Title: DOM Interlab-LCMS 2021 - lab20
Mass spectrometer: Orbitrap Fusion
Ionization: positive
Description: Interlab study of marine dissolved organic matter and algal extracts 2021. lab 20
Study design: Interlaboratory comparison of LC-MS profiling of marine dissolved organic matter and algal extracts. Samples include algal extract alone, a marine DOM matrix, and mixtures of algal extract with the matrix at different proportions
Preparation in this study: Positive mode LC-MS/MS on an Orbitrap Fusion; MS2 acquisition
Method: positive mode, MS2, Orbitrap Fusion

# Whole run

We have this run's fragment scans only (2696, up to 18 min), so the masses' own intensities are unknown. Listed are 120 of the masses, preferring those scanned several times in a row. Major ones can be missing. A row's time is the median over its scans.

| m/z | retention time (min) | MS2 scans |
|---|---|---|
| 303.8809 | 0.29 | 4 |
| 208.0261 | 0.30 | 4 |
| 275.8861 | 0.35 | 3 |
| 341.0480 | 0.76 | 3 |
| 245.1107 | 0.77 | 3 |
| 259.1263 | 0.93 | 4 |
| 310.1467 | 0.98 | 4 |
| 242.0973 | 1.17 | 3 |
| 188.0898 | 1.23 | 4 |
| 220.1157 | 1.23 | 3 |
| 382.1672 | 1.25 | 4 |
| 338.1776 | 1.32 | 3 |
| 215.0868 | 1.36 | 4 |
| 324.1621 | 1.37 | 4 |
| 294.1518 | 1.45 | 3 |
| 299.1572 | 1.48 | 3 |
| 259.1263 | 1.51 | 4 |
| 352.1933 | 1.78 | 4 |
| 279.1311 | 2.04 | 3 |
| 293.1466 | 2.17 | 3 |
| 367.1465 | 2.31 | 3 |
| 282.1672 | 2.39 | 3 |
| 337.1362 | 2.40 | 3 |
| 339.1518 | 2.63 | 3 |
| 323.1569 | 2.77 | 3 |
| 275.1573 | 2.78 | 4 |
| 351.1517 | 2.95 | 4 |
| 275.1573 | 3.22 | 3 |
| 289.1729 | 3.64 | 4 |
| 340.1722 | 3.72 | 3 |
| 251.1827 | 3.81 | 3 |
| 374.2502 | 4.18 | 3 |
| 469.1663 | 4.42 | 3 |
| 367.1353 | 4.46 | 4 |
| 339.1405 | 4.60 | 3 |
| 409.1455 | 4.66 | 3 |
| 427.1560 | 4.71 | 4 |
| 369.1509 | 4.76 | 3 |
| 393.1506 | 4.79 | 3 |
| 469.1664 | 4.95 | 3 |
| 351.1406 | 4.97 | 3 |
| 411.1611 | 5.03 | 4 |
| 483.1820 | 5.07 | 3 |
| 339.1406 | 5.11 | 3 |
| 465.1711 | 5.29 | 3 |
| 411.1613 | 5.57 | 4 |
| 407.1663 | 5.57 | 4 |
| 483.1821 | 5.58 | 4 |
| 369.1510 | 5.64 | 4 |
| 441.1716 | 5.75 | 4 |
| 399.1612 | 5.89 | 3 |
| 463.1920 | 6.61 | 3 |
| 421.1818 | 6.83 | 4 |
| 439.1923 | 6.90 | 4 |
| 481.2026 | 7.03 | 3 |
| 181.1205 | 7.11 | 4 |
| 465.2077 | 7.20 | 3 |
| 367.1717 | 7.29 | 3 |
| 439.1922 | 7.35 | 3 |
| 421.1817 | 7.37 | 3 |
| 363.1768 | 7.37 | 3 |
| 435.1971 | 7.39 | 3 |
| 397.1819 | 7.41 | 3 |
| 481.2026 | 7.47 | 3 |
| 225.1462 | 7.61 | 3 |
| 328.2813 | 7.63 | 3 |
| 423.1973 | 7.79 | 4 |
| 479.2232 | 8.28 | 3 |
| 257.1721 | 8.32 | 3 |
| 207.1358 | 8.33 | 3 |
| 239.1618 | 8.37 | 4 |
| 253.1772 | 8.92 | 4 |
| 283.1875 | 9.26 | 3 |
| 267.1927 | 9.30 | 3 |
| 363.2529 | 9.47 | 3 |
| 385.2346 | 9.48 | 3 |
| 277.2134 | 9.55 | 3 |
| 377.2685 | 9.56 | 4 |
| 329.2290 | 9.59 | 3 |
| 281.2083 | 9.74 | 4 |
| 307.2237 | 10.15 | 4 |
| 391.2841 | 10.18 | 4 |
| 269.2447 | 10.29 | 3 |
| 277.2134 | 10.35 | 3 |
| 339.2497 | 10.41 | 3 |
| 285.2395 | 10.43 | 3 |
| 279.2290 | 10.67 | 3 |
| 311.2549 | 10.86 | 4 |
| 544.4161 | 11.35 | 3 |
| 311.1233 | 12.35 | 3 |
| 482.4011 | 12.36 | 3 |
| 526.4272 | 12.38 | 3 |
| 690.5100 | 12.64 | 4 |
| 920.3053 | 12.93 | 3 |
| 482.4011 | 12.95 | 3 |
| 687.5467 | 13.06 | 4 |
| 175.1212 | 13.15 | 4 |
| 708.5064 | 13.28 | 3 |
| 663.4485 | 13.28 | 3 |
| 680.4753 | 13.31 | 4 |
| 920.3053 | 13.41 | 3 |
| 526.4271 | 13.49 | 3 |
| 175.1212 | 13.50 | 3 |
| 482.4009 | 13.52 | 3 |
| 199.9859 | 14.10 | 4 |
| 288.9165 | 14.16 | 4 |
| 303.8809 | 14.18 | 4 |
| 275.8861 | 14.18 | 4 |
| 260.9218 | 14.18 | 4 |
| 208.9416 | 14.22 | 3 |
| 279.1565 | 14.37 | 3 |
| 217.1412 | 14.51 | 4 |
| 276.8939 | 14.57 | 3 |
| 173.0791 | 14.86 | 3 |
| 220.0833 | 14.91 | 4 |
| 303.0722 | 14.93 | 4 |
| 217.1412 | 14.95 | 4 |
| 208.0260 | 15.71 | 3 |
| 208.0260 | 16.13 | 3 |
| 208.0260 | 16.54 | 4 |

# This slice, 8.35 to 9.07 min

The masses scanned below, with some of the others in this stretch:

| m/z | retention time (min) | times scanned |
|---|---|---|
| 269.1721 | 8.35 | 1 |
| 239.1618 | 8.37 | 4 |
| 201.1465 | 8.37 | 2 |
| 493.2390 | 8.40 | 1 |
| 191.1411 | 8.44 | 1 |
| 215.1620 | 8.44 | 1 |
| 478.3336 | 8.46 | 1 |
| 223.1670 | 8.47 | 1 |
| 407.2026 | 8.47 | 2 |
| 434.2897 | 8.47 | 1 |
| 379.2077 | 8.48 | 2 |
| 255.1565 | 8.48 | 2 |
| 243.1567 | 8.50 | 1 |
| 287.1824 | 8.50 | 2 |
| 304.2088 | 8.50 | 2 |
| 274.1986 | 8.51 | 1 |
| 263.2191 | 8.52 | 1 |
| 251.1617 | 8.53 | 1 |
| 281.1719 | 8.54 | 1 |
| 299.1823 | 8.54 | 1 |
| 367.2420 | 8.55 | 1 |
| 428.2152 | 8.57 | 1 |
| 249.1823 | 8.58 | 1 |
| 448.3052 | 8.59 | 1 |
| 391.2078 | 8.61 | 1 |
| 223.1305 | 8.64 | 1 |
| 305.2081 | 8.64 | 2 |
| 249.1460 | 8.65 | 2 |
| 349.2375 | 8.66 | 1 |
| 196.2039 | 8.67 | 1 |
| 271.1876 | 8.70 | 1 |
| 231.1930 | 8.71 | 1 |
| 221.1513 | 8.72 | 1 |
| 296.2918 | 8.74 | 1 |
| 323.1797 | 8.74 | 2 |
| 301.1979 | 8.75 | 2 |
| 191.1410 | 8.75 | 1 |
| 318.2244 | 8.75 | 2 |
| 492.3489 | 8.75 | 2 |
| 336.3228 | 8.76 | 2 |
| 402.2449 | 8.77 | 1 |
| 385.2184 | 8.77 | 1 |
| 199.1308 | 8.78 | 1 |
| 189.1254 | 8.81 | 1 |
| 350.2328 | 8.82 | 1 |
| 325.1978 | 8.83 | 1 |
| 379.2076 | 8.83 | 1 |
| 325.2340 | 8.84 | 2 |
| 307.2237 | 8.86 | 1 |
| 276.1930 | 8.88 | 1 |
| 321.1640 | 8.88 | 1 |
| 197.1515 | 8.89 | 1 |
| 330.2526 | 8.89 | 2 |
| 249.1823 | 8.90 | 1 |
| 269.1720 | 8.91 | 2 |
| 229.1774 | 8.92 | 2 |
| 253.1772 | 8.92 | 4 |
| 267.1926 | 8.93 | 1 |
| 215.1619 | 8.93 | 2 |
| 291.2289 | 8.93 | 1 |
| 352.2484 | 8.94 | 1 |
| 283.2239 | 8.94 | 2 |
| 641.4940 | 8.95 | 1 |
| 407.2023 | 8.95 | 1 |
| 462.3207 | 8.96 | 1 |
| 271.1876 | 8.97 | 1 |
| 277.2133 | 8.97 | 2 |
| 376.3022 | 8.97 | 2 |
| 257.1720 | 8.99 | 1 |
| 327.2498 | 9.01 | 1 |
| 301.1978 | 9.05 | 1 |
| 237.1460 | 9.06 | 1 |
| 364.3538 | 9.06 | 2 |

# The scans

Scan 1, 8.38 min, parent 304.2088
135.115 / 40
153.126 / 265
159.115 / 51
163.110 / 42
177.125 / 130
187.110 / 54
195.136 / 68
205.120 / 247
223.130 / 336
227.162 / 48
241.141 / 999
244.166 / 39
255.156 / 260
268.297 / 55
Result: C15H30NO5+; most likely C15H26O5 as [M+NH4]+. No structure assigned.
Assigned peaks: 255.156 C14H23O4+ | 241.141 C13H21O4+ | 227.162 C13H23O3+ (loss of C2H7NO2) | 223.130 C13H19O3+ | 205.120 C13H17O2+ | 195.136 C12H19O2+ | 187.110 C13H15O+ | 177.125 C12H17O+ | 163.110 C11H15O+ | 159.115 C12H15+ | 153.126 C10H17O+

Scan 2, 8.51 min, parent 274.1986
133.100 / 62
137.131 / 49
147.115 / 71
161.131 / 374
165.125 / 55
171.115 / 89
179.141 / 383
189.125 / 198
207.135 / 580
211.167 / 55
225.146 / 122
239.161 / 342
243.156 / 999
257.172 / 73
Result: The ion is C14H28NO4+.
Assigned peaks: 257.172 C14H25O4+ (loss of NH3) | 243.156 C13H23O4+ (loss of CH5N) | 239.161 C14H23O3+ (loss of H2O + NH3) | 225.146 C13H21O3+ | 211.167 C13H23O2+ (loss of CH5NO2) | 207.135 C13H19O2+ | 189.125 C13H17O+ | 179.141 C12H19O+ | 171.115 C13H15+ | 165.125 C11H17O+ | 161.131 C12H17+ | 147.115 C11H15+ | 137.131 C10H17+ | 133.100 C10H13+

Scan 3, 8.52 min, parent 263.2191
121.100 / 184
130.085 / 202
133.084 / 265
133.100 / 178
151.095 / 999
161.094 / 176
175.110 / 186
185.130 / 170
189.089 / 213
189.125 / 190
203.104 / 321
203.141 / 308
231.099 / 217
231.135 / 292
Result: Best ion formula, uncertain: C14H31O4+.

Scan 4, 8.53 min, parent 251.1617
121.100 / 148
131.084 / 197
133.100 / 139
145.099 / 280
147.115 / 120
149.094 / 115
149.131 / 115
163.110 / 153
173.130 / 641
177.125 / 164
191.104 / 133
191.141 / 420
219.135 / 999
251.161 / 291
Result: The ion is C15H23O3+.
Assigned peaks: 251.161 precursor | 219.135 C14H19O2+ (loss of CH4O) | 191.141 C13H19O+ (loss of C2H4O2) | 191.104 C12H15O2+ (loss of C3H8O) | 177.125 C12H17O+ (loss of C3H6O2) | 173.130 C13H17+ (loss of C2H6O3) | 163.110 C11H15O+ (loss of C4H8O2) | 149.131 C11H17+ | 149.094 C10H13O+ | 147.115 C11H15+ | 145.099 C11H13+ | 133.100 C10H13+ | 131.084 C10H11+ | 121.100 C9H13+

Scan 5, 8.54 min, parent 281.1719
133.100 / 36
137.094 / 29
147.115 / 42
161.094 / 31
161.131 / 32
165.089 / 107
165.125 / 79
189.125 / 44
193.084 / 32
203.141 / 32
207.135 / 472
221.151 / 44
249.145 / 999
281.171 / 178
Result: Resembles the [M+H]+ spectrum of Methyl jasmonate (CCC=CCC1C(=O)CCC1CC(=O)OC, m/z 225.1485); the precursor differs by +C3H4O. (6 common, 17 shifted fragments) That gives C16H24O4 ([M+H]+). Treat the relationship as a lead only.
Assigned peaks: 281.171 precursor | 249.145 C15H21O3+ (loss of CH4O) | 221.151 C14H21O2+ (loss of C2H4O2) | 207.135 C13H19O2+ (loss of C3H6O2) | 203.141 C14H19O+ (loss of C2H6O3) | 193.084 C11H13O3+ (loss of C5H12O) | 189.125 C13H17O+ (loss of C3H8O3) | 165.125 C11H17O+ | 165.089 C10H13O2+ | 161.131 C12H17+ | 161.094 C11H13O+ | 147.115 C11H15+ | 137.094 C9H13O+ | 133.100 C10H13+

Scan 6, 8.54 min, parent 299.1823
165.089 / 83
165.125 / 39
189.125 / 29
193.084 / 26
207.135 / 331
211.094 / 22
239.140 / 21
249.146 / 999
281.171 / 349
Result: The ion is C16H27O5+.
Assigned peaks: 281.171 C16H25O4+ (loss of H2O) | 249.146 C15H21O3+ | 207.135 C13H19O2+ (loss of C3H8O3) | 165.089 C10H13O2+

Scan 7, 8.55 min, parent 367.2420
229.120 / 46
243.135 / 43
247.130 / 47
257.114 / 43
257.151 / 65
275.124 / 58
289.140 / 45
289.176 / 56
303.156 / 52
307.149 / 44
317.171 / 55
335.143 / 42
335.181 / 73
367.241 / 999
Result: Best ion formula, uncertain: C19H36NaO5+. Another ion of the same compound would help confirm this.

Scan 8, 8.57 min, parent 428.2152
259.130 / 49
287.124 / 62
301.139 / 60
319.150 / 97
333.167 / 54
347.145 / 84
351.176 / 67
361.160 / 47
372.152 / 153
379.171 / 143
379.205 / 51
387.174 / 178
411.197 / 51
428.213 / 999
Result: Precursor loses C4H8 to 372.152.

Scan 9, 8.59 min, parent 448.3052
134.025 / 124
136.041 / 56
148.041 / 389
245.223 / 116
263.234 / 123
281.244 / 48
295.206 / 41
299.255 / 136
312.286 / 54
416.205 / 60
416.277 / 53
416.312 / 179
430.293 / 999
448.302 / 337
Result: Precursor loses H2O to 430.293. Formula candidates: C23H46NO5S+, score 0.42.

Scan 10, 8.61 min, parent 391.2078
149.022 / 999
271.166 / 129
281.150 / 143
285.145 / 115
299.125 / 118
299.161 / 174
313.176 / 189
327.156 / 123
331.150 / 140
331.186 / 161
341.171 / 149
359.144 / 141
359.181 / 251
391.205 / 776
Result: The ion is C22H31O6+.
Assigned peaks: 391.205 precursor | 359.181 C21H27O5+ (loss of CH4O) | 341.171 C21H25O4+ | 331.186 C20H27O4+ (loss of C2H4O2) | 331.150 C19H23O5+ (loss of C3H8O) | 327.156 C20H23O4+ | 313.176 C20H25O3+ (loss of C2H6O3) | 299.161 C19H23O3+ (loss of C3H8O3) | 285.145 C18H21O3+ | 281.150 C19H21O2+ | 271.166 C18H23O2+ | 149.022 C8H5O3+

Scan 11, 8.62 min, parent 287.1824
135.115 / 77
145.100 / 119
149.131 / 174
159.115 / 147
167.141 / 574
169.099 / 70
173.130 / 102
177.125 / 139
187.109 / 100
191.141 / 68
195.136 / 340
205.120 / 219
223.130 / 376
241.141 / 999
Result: This mass peaks at the same time as that of scan 1, and the two masses fit one molecule, C15H26O5, as [M+NH4]+ there and [M+H]+ here. So this ion is probably C15H27O5+.
Assigned peaks: 241.141 C13H21O4+ (loss of C2H6O) | 223.130 C13H19O3+ | 205.120 C13H17O2+ | 195.136 C12H19O2+ (loss of C3H8O3) | 191.141 C13H19O+ | 187.109 C13H15O+ | 177.125 C12H17O+ | 173.130 C13H17+ | 169.099 C13H13+ | 167.141 C11H19O+ | 159.115 C12H15+ | 149.131 C11H17+ | 145.100 C11H13+ | 135.115 C10H15+

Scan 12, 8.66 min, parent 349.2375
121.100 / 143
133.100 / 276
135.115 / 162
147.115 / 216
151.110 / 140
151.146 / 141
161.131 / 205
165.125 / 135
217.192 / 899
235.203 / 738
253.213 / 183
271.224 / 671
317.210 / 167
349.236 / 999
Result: Precursor loses CH4O to 317.210. Formula candidates: C18H37O4S+, score 0.84. Top candidate: [M+H]+ of C18H36O4S. If C18H37O4S+: fragment formulas: 317.210 C17H33O3S+, 271.224 C16H31O3+, 253.213 C16H29O2+, 235.203 C16H27O+, 217.192 C16H25+, 165.125 C11H17O+, 161.131 C12H17+, 151.146 C11H19+, 151.110 C10H15O+, 147.115 C11H15+, 135.115 C10H15+, 133.100 C10H13+, 121.100 C9H13+.

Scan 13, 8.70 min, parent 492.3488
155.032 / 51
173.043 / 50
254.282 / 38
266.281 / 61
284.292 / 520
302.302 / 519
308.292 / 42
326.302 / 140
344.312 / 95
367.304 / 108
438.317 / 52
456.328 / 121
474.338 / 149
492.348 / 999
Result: Precursor loses H2O to 474.338, 2 H2O to 456.328. Formula candidates: C25H50NO8+, score 0.81; C26H54NO3S2+, score 0.15. Top candidate: [M+H]+ of C25H49NO8. If C25H50NO8+: assigned ions: 474.338 C25H48NO7+, 456.328 C25H46NO6+, 438.317 C25H44NO5+, 344.312 C20H42NO3+, 326.302 C20H40NO2+, 308.292 C20H38NO+, 302.302 C18H40NO2+, 284.292 C18H38NO+, 266.281 C18H36N+, 254.282 C17H36N+, 173.043 C7H9O5+, 155.032 C7H7O4+.

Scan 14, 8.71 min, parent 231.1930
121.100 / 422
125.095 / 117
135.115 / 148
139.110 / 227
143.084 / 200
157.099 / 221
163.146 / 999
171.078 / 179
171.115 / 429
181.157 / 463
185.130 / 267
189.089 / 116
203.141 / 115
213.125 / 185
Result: C13H27O3+; most likely C13H26O3 as [M+H]+. No structure assigned.

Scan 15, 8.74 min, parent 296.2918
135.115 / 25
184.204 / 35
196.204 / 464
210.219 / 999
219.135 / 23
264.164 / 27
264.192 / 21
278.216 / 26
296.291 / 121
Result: Best ion formula, uncertain: C19H38NO+.
Assigned peaks: 296.291 precursor | 210.219 C14H28N+ (loss of C5H10O) | 196.204 C13H26N+

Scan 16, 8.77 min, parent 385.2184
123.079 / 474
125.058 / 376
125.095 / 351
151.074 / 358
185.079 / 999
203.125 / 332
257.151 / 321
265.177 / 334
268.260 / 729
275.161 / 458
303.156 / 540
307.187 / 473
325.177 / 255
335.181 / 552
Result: C20H33O7+; most likely C20H32O7 as [M+H]+. No structure assigned.
Assigned peaks: 335.181 C19H27O5+ | 307.187 C18H27O4+ (loss of C2H6O3) | 303.156 C18H23O4+ | 275.161 C17H23O3+ | 265.177 C16H25O3+ | 257.151 C17H21O2+ | 203.125 C10H19O4+ | 185.079 C9H13O4+ | 151.074 C9H11O2+ | 125.095 C8H13O+ | 125.058 C7H9O2+ | 123.079 C8H11O+

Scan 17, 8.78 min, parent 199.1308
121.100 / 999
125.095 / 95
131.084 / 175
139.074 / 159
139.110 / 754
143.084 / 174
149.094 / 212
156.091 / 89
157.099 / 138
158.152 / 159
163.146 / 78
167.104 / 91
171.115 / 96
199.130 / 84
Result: C11H19O3+; most likely C11H18O3 as [M+H]+. No structure assigned.
Assigned peaks: 199.130 precursor | 167.104 C10H15O2+ (loss of CH4O) | 149.094 C10H13O+ | 139.110 C9H15O+ (loss of C2H4O2) | 139.074 C8H11O2+ (loss of C3H8O) | 131.084 C10H11+ | 125.095 C8H13O+ (loss of C3H6O2) | 121.100 C9H13+ (loss of C2H6O3)

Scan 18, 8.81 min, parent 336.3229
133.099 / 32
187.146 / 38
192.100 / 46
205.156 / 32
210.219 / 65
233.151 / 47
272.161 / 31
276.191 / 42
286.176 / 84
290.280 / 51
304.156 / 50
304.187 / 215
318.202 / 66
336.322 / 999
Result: The ion is C22H42NO+. This scan alone may not settle the call.

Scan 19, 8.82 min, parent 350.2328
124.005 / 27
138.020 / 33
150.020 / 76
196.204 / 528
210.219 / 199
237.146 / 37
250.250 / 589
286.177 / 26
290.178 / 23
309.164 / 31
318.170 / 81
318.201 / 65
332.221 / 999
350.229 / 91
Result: C17H36NO4S+; most likely C17H35NO4S as [M+H]+. No structure assigned.
Assigned peaks: 350.229 precursor | 332.221 C17H34NO3S+ (loss of H2O) | 250.250 C17H32N+ | 210.219 C14H28N+ | 196.204 C13H26N+ | 150.020 C4H8NO3S+

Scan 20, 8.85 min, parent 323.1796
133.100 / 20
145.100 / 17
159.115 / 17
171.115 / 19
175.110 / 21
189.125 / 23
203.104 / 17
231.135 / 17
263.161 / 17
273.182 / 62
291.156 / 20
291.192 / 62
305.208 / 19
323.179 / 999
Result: Best ion formula, uncertain: C16H28NaO5+.
Assigned peaks: 323.179 precursor | 263.161 C16H23O3+ | 231.135 C15H19O2+ | 203.104 C13H15O2+ | 189.125 C13H17O+ | 175.110 C12H15O+ | 171.115 C13H15+ | 159.115 C12H15+ | 145.100 C11H13+ | 133.100 C10H13+

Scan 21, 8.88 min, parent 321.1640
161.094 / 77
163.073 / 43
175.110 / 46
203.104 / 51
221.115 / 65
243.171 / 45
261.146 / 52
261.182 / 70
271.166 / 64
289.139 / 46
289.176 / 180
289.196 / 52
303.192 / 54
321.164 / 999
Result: The ion is C16H26NaO5+. Another ion of the same compound would help confirm this.
Assigned peaks: 321.164 precursor | 261.146 C16H21O3+ | 221.115 C13H17O3+ | 203.104 C13H15O2+ | 175.110 C12H15O+ | 163.073 C10H11O2+ | 161.094 C11H13O+

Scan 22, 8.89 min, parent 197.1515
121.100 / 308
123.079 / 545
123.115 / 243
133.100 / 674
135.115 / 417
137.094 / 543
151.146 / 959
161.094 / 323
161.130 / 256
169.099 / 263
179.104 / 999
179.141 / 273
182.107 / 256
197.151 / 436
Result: The ion is C12H21O2+.
Assigned peaks: 197.151 precursor | 179.141 C12H19O+ (loss of H2O) | 161.130 C12H17+ (loss of 2 H2O) | 151.146 C11H19+ (loss of CH2O2) | 137.094 C9H13O+ (loss of C3H8O) | 135.115 C10H15+ (loss of C2H6O2) | 133.100 C10H13+ | 123.115 C9H15+ (loss of C3H6O2) | 123.079 C8H11O+ (loss of C4H10O) | 121.100 C9H13+ (loss of C3H8O2)

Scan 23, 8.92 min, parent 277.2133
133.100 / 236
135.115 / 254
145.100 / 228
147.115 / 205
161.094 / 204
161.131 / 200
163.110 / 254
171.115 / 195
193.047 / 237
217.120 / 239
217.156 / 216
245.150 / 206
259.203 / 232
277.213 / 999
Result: The ion is C18H29O2+.
Assigned peaks: 277.213 precursor | 259.203 C18H27O+ (loss of H2O) | 217.156 C15H21O+ (loss of C3H8O) | 163.110 C11H15O+ | 161.131 C12H17+ | 161.094 C11H13O+ | 147.115 C11H15+ | 145.100 C11H13+ | 135.115 C10H15+ | 133.100 C10H13+

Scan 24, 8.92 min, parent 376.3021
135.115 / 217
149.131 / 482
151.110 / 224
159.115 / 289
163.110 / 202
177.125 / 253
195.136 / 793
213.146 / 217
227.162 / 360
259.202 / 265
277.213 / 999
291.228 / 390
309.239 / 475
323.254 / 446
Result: C20H42NO5+; most likely C20H38O5 as [M+NH4]+. No structure assigned.
Assigned peaks: 323.254 C20H35O3+ (loss of 2 H2O + NH3) | 309.239 C19H33O3+ | 291.228 C19H31O2+ | 277.213 C18H29O2+ | 259.202 C18H27O+ | 195.136 C12H19O2+ | 177.125 C12H17O+ | 163.110 C11H15O+ | 159.115 C12H15+ | 151.110 C10H15O+ | 149.131 C11H17+ | 135.115 C10H15+

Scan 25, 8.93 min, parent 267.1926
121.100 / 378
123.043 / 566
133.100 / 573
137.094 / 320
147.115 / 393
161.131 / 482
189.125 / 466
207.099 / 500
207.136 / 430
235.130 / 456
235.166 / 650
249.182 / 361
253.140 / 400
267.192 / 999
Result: The ion is C16H27O3+.
Assigned peaks: 267.192 precursor | 249.182 C16H25O2+ (loss of H2O) | 235.166 C15H23O2+ (loss of CH4O) | 207.136 C13H19O2+ (loss of C3H8O) | 189.125 C13H17O+ | 161.131 C12H17+ | 147.115 C11H15+ | 137.094 C9H13O+ | 133.100 C10H13+ | 123.043 C7H7O2+ | 121.100 C9H13+

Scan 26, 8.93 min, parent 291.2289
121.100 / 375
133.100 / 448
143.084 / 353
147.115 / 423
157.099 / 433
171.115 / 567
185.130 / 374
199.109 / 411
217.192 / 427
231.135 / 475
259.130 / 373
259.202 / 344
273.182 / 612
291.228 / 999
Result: The ion is C19H31O2+.
Assigned peaks: 291.228 precursor | 259.202 C18H27O+ (loss of CH4O) | 217.192 C16H25+ (loss of C3H6O2) | 157.099 C12H13+ | 147.115 C11H15+ | 143.084 C11H11+ | 133.100 C10H13+ | 121.100 C9H13+
Chance of each structure for C19H30O2 [M+H]+: androst-5-en-3beta,17beta-diol, CC12CCC(O)CC1=CCC1C2CCC2(C)C(O)CCC12 (0.09) | CC(C)(O)C=CCC1(C2=CCC3C(O)CCCC23C)CC1 (0.04) | none of these (0.87)

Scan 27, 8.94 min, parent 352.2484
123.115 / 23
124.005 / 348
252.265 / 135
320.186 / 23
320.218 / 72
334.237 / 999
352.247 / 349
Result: C17H38NO4S+; most likely C17H37NO4S as [M+H]+. No structure assigned. Class: Organic sulfonic acids and derivatives.
Assigned peaks: 352.247 precursor | 334.237 C17H36NO3S+ (loss of H2O) | 252.265 C17H34N+ | 124.005 C2H6NO3S+
Chance of each structure for C17H37NO4S [M+H]+: Capnine, CC(C)CCCCCCCCCCCC(O)C(N)CS(=O)(=O)O (0.22) | CCCCCCCCCCCCCCC(O)C(N)CS(=O)(=O)O (in silico) (0.07) | none of these (0.71)

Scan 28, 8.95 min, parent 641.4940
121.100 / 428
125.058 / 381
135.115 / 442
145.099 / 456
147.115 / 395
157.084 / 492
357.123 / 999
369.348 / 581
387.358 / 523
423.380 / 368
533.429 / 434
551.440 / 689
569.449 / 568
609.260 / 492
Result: Low-mass fragments fit 157.084 C8H13O3+, 147.115 C11H15+, 145.099 C11H13+, 135.115 C10H15+, 125.058 C7H9O2+, 121.100 C9H13+.

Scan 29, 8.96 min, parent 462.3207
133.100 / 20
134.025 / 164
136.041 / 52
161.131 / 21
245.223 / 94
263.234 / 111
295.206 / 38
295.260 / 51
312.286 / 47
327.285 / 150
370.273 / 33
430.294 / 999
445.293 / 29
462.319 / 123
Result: C24H48NO5S+; most likely C24H47NO5S as [M+H]+. No structure assigned.
Assigned peaks: 462.319 precursor | 430.294 C23H44NO4S+ (loss of CH4O) | 327.285 C20H39O3+ | 312.286 C19H38NO2+ | 295.260 C19H35O2+ | 263.234 C18H31O+ | 245.223 C18H29+ | 136.041 C4H10NO2S+ | 134.025 C4H8NO2S+

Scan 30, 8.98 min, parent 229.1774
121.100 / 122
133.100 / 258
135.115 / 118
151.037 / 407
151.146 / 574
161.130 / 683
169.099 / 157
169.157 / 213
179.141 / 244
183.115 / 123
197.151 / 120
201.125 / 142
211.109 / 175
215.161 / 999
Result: C13H25O3+; most likely C13H24O3 as [M+H]+. No structure assigned.
Assigned peaks: 215.161 C12H23O3+ (loss of CH2) | 197.151 C12H21O2+ (loss of CH4O) | 179.141 C12H19O+ | 169.157 C11H21O+ (loss of C2H4O2) | 161.130 C12H17+ | 151.146 C11H19+ (loss of C2H6O3) | 135.115 C10H15+ | 133.100 C10H13+ | 121.100 C9H13+

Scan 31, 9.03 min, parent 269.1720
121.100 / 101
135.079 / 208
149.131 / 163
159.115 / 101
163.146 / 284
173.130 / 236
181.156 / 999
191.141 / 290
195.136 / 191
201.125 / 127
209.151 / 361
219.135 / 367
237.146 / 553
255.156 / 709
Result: The ion is C15H25O4+. Possibly formed in the source.
Assigned peaks: 255.156 C14H23O4+ (loss of CH2) | 237.146 C14H21O3+ (loss of CH4O) | 219.135 C14H19O2+ | 209.151 C13H21O2+ (loss of C2H4O2) | 201.125 C14H17O+ | 195.136 C12H19O2+ (loss of C3H6O2) | 191.141 C13H19O+ (loss of C2H6O3) | 181.156 C12H21O+ (loss of C3H4O3) | 173.130 C13H17+ | 163.146 C12H19+ | 159.115 C12H15+ | 149.131 C11H17+ | 135.079 C9H11O+ | 121.100 C9H13+

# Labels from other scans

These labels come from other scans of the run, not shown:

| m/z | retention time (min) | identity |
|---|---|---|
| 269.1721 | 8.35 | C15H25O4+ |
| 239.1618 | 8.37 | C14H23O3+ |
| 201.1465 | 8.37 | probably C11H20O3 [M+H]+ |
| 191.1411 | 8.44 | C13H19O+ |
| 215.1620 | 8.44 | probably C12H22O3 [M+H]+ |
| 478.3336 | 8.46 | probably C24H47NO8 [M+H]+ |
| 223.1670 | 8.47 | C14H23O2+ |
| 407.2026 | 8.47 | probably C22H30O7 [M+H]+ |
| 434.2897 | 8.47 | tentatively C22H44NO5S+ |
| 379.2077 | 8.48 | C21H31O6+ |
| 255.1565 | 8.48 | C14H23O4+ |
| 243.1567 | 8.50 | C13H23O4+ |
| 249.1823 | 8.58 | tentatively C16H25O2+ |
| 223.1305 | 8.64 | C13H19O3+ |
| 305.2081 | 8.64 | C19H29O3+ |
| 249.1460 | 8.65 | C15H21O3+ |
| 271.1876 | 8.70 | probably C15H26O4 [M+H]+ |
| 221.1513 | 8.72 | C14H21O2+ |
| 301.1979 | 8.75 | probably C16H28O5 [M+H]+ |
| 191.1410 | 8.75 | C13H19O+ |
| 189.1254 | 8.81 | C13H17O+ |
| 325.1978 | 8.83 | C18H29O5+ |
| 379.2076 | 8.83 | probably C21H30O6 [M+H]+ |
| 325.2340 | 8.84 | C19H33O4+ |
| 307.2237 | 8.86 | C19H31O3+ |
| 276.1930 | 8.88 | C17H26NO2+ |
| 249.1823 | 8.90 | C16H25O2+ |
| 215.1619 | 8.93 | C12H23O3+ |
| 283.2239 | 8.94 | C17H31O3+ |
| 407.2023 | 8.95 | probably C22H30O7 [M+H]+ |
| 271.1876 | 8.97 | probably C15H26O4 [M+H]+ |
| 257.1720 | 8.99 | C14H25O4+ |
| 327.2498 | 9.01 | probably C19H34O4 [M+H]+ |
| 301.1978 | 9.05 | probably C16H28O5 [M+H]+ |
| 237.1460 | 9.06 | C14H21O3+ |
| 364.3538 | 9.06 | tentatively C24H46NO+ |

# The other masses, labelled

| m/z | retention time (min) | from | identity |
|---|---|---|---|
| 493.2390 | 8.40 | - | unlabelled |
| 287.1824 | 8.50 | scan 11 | probably C15H26O5 [M+H]+ |
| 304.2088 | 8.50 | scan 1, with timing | probably [M+NH4]+ of the molecule that gives 287.1824 (C15H26O5) |
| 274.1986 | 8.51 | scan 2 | C14H28NO4+ |
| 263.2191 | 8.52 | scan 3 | tentatively C14H31O4+ |
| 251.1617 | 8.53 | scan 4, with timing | probably [M+H-2H2O]+ of the molecule that gives 287.1824 (C15H26O5) |
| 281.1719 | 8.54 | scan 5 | probably C16H24O4 [M+H]+ |
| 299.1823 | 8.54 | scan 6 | C16H27O5+ |
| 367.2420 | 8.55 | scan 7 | tentatively C19H36NaO5+ |
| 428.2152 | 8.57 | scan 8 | unlabelled |
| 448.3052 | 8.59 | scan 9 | unlabelled |
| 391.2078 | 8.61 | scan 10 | C22H31O6+ |
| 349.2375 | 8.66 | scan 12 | unlabelled |
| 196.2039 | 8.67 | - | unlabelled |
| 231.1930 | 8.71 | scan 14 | probably C13H26O3 [M+H]+ |
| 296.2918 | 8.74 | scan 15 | tentatively C19H38NO+ |
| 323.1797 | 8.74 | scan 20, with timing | probably [M+Na]+ of the molecule that gives 301.1979 (C16H28O5) |
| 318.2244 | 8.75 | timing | probably [M+NH4]+ of the molecule that gives 301.1979 (C16H28O5) |
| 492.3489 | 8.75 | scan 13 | unlabelled |
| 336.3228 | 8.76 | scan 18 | probably C22H42NO+ |
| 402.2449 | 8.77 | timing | probably [M+NH4]+ of the molecule that gives 385.2184 (C20H32O7) |
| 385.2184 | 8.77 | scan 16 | probably C20H32O7 [M+H]+ |
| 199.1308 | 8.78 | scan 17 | probably C11H18O3 [M+H]+ |
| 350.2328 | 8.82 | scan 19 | probably C17H35NO4S [M+H]+ |
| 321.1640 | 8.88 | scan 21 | probably C16H26NaO5+ |
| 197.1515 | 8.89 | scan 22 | C12H21O2+ |
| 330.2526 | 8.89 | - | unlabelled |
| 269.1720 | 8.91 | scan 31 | C15H25O4+ |
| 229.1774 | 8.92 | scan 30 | probably C13H24O3 [M+H]+ |
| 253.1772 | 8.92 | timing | probably [M+H-H2O]+ of the molecule that gives 271.1876 (C15H26O4) |
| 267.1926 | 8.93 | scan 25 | C16H27O3+ |
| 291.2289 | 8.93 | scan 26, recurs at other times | C19H31O2+ (perhaps background, or a peak's tail) |
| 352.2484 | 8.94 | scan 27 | probably C17H37NO4S [M+H]+ |
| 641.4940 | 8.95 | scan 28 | unlabelled |
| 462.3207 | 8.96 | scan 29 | probably C24H47NO5S [M+H]+ |
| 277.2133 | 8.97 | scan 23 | C18H29O2+ |
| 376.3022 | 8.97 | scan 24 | probably C20H38O5 [M+NH4]+ |

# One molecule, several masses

- At 8.50 min, 3 masses probably come from one molecule, C15H26O5: 287.1824 [M+H]+, 304.2088 [M+NH4]+ and 251.1617 [M+H-2H2O]+.
- At 8.75 min, 3 masses probably come from one molecule, C16H28O5: 301.1979 [M+H]+, 323.1797 [M+Na]+ and 318.2244 [M+NH4]+.
- At 8.77 min, 2 masses probably come from one molecule, C20H32O7: 385.2184 [M+H]+ and 402.2449 [M+NH4]+.
- At 8.97 min, 2 masses probably come from one molecule, C15H26O4: 271.1876 [M+H]+ and 253.1772 [M+H-H2O]+.